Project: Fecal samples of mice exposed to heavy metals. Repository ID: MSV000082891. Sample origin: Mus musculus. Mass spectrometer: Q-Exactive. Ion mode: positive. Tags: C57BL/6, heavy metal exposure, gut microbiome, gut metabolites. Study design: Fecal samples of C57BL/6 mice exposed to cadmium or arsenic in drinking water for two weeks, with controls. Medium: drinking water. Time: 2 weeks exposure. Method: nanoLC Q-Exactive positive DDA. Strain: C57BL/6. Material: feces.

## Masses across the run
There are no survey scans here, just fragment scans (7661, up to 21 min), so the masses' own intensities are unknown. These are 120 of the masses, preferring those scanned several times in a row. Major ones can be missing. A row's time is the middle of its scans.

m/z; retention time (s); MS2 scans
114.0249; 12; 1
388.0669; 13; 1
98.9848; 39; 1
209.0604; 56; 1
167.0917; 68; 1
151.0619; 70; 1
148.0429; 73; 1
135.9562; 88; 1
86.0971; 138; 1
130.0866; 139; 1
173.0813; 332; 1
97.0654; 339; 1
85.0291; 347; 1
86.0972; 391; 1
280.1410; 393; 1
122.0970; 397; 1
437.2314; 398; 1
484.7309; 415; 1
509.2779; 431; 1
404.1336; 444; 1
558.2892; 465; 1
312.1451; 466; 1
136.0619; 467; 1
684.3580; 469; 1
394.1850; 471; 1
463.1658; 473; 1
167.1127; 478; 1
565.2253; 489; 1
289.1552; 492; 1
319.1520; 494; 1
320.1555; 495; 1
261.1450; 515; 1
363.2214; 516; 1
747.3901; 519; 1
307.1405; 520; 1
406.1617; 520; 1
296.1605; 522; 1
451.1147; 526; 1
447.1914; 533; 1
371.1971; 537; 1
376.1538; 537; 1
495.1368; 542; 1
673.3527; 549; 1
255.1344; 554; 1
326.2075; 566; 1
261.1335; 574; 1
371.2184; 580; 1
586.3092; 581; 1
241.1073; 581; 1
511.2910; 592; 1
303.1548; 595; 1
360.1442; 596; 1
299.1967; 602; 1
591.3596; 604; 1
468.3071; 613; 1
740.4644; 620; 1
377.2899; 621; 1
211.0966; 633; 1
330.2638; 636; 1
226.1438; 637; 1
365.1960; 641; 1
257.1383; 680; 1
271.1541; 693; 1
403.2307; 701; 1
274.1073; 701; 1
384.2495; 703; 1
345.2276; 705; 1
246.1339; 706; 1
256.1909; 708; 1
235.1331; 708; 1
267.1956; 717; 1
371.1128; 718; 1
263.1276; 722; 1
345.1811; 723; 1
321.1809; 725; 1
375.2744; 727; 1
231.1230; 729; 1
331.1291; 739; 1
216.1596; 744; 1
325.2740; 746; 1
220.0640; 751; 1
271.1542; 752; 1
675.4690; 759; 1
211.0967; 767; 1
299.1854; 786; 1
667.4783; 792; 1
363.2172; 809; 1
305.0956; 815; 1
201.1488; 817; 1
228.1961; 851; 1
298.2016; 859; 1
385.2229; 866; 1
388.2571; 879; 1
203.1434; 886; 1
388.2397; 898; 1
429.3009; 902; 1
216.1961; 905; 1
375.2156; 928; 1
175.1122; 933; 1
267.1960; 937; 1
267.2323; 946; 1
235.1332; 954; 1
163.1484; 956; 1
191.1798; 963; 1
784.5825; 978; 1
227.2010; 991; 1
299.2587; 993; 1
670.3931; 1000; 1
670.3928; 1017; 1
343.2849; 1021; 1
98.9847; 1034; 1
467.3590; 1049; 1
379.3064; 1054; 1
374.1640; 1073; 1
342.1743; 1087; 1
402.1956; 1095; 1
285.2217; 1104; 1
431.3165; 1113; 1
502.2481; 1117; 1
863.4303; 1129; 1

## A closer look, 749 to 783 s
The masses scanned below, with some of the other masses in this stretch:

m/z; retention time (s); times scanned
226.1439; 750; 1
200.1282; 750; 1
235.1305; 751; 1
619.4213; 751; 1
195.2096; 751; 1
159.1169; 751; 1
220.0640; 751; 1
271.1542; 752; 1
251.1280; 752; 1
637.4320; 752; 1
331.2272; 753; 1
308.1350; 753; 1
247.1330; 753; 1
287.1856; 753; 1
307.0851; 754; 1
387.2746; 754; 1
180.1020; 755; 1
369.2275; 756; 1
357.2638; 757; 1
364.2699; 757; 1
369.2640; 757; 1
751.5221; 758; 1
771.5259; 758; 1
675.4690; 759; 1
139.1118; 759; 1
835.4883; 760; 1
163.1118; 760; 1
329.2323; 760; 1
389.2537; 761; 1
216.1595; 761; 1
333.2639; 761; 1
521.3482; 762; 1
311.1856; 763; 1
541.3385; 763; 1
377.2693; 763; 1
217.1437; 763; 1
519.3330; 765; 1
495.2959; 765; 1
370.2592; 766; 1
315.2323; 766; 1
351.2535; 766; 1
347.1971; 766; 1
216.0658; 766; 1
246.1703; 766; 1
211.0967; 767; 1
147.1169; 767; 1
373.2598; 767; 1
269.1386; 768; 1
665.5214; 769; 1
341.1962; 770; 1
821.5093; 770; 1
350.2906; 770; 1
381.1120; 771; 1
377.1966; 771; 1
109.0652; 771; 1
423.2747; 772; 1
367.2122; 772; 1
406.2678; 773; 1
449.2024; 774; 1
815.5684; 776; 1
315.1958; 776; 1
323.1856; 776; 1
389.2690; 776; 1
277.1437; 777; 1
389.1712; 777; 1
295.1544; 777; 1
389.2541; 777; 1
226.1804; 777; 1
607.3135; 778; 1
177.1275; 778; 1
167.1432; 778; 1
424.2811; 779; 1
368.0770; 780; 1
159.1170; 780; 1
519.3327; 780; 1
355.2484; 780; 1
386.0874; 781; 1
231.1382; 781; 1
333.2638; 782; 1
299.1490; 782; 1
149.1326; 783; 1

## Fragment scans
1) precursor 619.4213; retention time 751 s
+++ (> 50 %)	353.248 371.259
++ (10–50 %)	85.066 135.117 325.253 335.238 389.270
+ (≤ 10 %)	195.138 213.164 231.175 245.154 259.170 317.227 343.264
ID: Likely formula C36H58O8 ([M+H]+, ion C36H59O8+).

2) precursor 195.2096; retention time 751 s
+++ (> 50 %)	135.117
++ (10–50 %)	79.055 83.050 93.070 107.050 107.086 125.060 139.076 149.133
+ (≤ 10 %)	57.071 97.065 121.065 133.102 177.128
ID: No confident formula. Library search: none.

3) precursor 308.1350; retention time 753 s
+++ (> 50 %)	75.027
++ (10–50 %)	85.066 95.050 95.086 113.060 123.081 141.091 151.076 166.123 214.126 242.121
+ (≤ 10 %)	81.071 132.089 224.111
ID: Ion formula probably C13H26NO3S2+.

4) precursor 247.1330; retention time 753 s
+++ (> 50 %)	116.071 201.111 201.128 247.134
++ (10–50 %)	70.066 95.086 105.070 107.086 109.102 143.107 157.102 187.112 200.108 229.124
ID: Mass differences fit H2O to 229.124, CH2O2 to 201.128, C2H4O2 to 187.112. By mass alone: 157.102 C12H13+, 109.102 C8H13+, 105.070 C8H9+, 95.086 C7H11+, 70.066 C4H8N+. No confident formula. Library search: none.

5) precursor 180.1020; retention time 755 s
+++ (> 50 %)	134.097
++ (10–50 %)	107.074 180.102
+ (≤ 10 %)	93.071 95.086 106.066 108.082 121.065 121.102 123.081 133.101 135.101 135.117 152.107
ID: Mass differences fit CH2O2 to 134.097. [M+H]+ of C10H13NO2; best candidate, uncertain: 2-(4-methylanilino)propanoic acid, Cc1ccc(NC(C)C(=O)O)cc1. Class: Carboxylic acids and derivatives.
Ranked candidates for C10H13NO2 [M+H]+: 2-(4-methylanilino)propanoic acid, Cc1ccc(NC(C)C(=O)O)cc1 62%; not listed 38%

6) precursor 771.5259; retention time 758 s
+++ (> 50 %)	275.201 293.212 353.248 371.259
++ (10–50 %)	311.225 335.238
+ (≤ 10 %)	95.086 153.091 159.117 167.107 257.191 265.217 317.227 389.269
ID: By mass alone: 159.117 C12H15+, 95.086 C7H11+. No confident formula. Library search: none.

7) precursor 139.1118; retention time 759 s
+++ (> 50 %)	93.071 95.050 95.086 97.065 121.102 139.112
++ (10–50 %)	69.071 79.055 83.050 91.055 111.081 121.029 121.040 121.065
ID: Mass differences fit H2O to 121.102, C3H6 to 97.065, C2H6O to 93.071, C4H8 to 83.050. Ion formula C9H15O+; adduct and structure open. A better scan would help confirm this.

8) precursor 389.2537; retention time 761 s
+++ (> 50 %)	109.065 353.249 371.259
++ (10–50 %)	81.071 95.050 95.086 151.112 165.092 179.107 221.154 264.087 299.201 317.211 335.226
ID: By mass alone: 109.065 C7H9O+, 95.086 C7H11+, 95.050 C6H7O+, 81.071 C6H9+. No confident formula. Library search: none.

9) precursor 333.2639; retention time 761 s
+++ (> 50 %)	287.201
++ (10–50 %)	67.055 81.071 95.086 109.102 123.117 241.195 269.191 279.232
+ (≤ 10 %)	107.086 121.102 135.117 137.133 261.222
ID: Mass differences fit 3 H2O to 279.232. Likely formula C18H36O5 ([M+H]+, ion C18H37O5+). Some main peaks are unassigned, so the spectrum may be mixed.

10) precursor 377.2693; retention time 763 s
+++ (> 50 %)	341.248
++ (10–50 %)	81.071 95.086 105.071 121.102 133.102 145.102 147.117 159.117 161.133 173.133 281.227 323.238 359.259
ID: Mass differences fit H2O to 359.259, 2 H2O to 341.248, 3 H2O to 323.238. [M+H-H2O]+ of C23H38O5; best candidate, uncertain: Norcholic acid, CC(CC(=O)O)C1CCC2C3C(O)CC4CC(O)CCC4(C)C3CC(O)C12C. Class: Steroids and steroid derivatives.
Ranked candidates: Norcholic acid, CC(CC(=O)O)C1CCC2C3C(O)CC4CC(O)CCC4(C)C3CC(O)C12C as [M+H-H2O]+ 57%; Noravicholic acid, CC(CC(=O)O)C1C(O)CC2C3C(O)CC4CC(O)CCC4(C)C3CCC21C as [M+H-H2O]+ 6%; CC(CC(=O)O)C1CCC2C3C=CC4CC(O)CCC4(C)C3CC(O)C12C as [M+H]+ 5%; Norhyocholic acid, CC(CC(=O)O)C1CCC2C3C(O)C(O)C4CC(O)CCC4(C)C3CCC12C as [M+H-H2O]+ 3%; not listed 29%

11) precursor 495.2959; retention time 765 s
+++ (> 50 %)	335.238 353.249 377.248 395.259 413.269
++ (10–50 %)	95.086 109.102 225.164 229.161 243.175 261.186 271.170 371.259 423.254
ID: Likely formula C27H42O8 ([M+H]+, ion C27H43O8+).

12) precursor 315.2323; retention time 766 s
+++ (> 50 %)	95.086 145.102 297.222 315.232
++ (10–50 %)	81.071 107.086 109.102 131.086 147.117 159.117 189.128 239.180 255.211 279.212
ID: Mass differences fit H2O to 297.222, 2 H2O to 279.212, C2H4O2 to 255.211. By mass alone: 159.117 C12H15+, 147.117 C11H15+, 145.102 C11H13+, 107.086 C8H11+, 95.086 C7H11+. No confident formula. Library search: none.

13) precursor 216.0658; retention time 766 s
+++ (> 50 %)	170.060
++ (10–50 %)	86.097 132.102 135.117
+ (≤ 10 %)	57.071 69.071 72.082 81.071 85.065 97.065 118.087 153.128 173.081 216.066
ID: Mass differences fit CH2O2 to 170.060. Likely formula C12H9NO3 ([M+H]+, ion C12H10NO3+).

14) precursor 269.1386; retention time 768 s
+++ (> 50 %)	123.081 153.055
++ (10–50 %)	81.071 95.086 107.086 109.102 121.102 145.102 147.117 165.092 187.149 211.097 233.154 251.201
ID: Mass differences fit C6H10O4 to 123.081, C6H10O5 to 107.086. Likely formula C14H20O5 ([M+H]+, ion C14H21O5+).

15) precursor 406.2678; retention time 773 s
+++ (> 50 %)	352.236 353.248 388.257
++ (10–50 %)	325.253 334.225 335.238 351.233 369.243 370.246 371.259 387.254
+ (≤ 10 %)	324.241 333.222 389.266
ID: Mass differences fit H2O to 388.257, 2 H2O to 370.246, 3 H2O to 352.236. Ion formula C24H37O5+; adduct and structure open. What was isolated is the M+1 isotope of that ion.

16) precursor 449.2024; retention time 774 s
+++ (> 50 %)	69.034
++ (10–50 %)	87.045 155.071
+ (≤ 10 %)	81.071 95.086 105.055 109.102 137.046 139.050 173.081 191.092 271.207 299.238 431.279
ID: [M+H]+ of C20H32O11; best candidate, uncertain: CC(O)CC(=O)OC(C)CC(=O)OC(C)CC(=O)OC(C)CC(=O)OC(C)CC(=O)O. Class: Carboxylic acids and derivatives.
Ranked candidates for C20H32O11 [M+H]+: CC(O)CC(=O)OC(C)CC(=O)OC(C)CC(=O)OC(C)CC(=O)OC(C)CC(=O)O 55%; not listed 45%

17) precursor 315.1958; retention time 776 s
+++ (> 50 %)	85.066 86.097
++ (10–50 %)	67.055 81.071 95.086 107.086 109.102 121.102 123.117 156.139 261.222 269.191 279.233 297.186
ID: Mass differences fit H2O to 297.186, CH2O2 to 269.191. By mass alone: 109.102 C8H13+, 95.086 C7H11+, 86.097 C5H12N+, 85.066 C5H9O+, 81.071 C6H9+. No confident formula. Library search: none.

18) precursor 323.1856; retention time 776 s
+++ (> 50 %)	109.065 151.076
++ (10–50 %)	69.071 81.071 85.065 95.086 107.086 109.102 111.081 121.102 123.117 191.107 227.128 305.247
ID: Ion formula C18H27O5+; adduct and structure open.

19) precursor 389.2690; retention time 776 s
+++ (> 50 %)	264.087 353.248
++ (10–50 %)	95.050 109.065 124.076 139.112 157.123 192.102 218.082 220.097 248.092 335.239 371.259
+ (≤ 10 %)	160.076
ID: Mass differences fit H2O to 371.259, 2 H2O to 353.248, 3 H2O to 335.239. Ion formula C24H37O4+; adduct and structure open. Some main peaks are unassigned, so the spectrum may be mixed.

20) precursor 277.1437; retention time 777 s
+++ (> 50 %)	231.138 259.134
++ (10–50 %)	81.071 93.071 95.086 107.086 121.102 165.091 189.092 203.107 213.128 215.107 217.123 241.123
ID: Ion formula C16H21O4+; adduct and structure open.
Ranked candidates: CC1=C(C)C(=O)C(CCC2(C)CCC(=O)O2)=C(C)C1=O as [M+H]+ 11%; CC(=CCC1=C(C)C(=O)C(C)=C(C)C1=O)CCC(=O)O as [M+H]+ 7%; Tocopheronic acid, CC1=C(C)C(=O)C(CCC(C)(O)CCC(=O)O)=C(C)C1=O as [M+H-H2O]+ 6%; not listed 76%

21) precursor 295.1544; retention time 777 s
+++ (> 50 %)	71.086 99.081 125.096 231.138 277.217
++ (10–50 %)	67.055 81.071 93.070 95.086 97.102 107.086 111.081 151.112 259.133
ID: Mass differences fit 2 H2O to 259.133, CH2O2 + H2O to 231.138. Likely formula C16H22O5 ([M+H]+, ion C16H23O5+).

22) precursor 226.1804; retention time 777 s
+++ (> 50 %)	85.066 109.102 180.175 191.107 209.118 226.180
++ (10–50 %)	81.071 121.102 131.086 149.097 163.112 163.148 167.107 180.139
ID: Ion formula probably C13H24NO2+.

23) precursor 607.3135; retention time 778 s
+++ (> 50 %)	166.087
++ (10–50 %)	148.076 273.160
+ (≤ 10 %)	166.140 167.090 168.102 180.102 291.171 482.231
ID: Ion formula C33H43N4O7+; adduct and structure open. Class: Tetrapyrroles and derivatives.

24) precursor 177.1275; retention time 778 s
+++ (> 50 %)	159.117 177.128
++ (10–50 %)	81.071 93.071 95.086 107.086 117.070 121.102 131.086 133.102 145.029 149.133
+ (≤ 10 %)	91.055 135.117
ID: Ion formula C12H17O+; adduct and structure open.

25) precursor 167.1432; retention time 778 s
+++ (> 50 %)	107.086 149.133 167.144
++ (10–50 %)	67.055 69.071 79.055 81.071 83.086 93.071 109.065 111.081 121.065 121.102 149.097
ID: Ion formula C11H19O+; adduct and structure open.

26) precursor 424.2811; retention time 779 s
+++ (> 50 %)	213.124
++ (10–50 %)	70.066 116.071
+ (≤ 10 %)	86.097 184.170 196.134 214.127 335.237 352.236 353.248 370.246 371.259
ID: Likely formula C22H37N3O5 ([M+H]+, ion C22H38N3O5+). Class: Polypeptides.

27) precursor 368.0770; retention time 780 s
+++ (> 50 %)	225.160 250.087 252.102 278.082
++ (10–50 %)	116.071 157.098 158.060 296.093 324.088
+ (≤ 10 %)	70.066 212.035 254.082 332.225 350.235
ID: Ion formula C19H14NO7+; adduct and structure open.

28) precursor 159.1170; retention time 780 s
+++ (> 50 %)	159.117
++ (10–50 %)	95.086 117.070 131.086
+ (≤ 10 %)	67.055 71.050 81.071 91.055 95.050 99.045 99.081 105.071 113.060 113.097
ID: Ion formula C12H15+; adduct and structure open.

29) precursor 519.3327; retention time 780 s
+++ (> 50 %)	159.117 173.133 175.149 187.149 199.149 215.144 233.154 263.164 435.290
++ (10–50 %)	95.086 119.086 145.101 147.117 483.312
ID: Ion formula probably C30H47O7+.

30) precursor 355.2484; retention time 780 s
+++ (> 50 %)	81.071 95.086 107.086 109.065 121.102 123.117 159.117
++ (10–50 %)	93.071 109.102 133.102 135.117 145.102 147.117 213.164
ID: Likely formula C20H34O5 ([M+H]+, ion C20H35O5+). Class: Prenol lipids. A better scan would help confirm this.

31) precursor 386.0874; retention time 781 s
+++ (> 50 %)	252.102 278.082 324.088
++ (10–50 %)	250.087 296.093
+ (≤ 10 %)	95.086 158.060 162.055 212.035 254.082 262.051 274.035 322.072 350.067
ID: Likely formula C19H15NO8 ([M+H]+, ion C19H16NO8+).

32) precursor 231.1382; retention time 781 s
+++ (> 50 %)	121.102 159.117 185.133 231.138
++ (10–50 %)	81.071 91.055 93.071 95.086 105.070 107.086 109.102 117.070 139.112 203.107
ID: Ion formula C15H19O2+; adduct and structure open.

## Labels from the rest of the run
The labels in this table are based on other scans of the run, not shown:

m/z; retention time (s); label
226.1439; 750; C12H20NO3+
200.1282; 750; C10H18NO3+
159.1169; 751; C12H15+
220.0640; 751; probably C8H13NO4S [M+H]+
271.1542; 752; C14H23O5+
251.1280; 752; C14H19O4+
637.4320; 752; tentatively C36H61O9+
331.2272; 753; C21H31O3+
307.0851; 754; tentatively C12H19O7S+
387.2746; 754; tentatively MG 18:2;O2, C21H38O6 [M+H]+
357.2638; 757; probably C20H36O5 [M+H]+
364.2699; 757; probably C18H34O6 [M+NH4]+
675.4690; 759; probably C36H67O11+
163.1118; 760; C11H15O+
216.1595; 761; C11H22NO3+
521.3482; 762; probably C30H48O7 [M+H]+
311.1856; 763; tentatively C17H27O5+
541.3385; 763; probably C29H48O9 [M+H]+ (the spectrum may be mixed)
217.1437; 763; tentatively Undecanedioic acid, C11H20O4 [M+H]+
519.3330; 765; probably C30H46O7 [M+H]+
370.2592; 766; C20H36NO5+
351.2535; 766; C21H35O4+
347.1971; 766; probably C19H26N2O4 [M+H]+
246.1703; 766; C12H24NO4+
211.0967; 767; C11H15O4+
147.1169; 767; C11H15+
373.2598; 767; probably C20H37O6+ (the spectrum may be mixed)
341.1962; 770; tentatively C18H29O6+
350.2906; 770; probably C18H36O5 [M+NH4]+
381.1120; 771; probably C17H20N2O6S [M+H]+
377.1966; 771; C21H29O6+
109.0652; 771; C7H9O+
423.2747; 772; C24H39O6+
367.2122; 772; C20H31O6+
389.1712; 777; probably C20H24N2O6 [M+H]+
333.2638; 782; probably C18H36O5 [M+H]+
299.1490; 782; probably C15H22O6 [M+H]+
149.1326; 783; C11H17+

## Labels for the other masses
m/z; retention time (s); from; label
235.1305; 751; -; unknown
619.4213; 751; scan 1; probably C36H58O8 [M+H]+
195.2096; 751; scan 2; unknown
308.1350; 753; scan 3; tentatively C13H26NO3S2+
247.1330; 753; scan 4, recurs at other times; unknown (perhaps background, or a peak's tail)
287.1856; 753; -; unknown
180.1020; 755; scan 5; tentatively 2-(4-methylanilino)propanoic acid, C10H13NO2 [M+H]+
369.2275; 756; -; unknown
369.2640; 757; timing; probably [M+H-H2O]+ of the molecule that gives 387.2746 (tentatively MG 18:2;O2)
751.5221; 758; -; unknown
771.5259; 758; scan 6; unknown
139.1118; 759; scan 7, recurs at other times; probably C9H15O+ (perhaps background, or a peak's tail)
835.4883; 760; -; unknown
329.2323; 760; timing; probably [M+H-H2O]+ of the molecule that gives 364.2699 (C18H34O6)
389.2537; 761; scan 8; unknown
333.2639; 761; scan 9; probably C18H36O5 [M+H]+ (the spectrum may be mixed)
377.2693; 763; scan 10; tentatively Norcholic acid, C23H38O5 [M+H-H2O]+
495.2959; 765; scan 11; probably C27H42O8 [M+H]+
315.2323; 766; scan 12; unknown
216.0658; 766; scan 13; probably C12H9NO3 [M+H]+
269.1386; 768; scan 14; probably C14H20O5 [M+H]+
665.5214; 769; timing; probably [2M+H]+ of the molecule that gives 350.2906 (C18H36O5)
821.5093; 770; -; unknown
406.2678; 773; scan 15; perhaps an isotope peak of C24H37O5+
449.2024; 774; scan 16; tentatively CC(O)CC(=O)OC(C)CC(=O)OC(C)CC(=O)OC(C)CC(=O)OC(C)CC(=O)O, C20H32O11 [M+H]+
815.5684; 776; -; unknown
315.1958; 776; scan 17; unknown
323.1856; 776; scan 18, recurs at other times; C18H27O5+ (perhaps background, or a peak's tail)
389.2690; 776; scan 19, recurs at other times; probably C24H37O4+ (the spectrum may be mixed) (perhaps background, or a peak's tail)
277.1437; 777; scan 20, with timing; probably [M+H-H2O]+ of the molecule that gives 295.1544 (C16H22O5)
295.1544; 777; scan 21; probably C16H22O5 [M+H]+
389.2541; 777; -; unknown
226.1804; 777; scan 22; tentatively C13H24NO2+
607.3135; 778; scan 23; C33H43N4O7+
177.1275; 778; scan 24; C12H17O+
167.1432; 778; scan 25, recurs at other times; C11H19O+ (perhaps background, or a peak's tail)
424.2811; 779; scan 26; probably C22H37N3O5 [M+H]+
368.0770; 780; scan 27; C19H14NO7+
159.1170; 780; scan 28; C12H15+
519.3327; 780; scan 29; tentatively C30H47O7+
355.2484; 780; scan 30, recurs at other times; probably C20H34O5 [M+H]+ (perhaps background, or a peak's tail)
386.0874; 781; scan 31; probably C19H15NO8 [M+H]+
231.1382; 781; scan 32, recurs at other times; C15H19O2+ (perhaps background, or a peak's tail)

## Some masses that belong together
- At 754 s, 2 masses probably come from one molecule, tentatively MG 18:2;O2 (C21H38O6): 387.2746 [M+H]+ and 369.2640 [M+H-H2O]+.
- At 757 s, 2 masses probably come from one molecule, C18H34O6: 364.2699 [M+NH4]+ and 329.2323 [M+H-H2O]+.
- At 770 s, 2 masses probably come from one molecule, C18H36O5: 350.2906 [M+NH4]+ and 665.5214 [2M+H]+.
- At 777 s, 2 masses probably come from one molecule, C16H22O5: 295.1544 [M+H]+ and 277.1437 [M+H-H2O]+.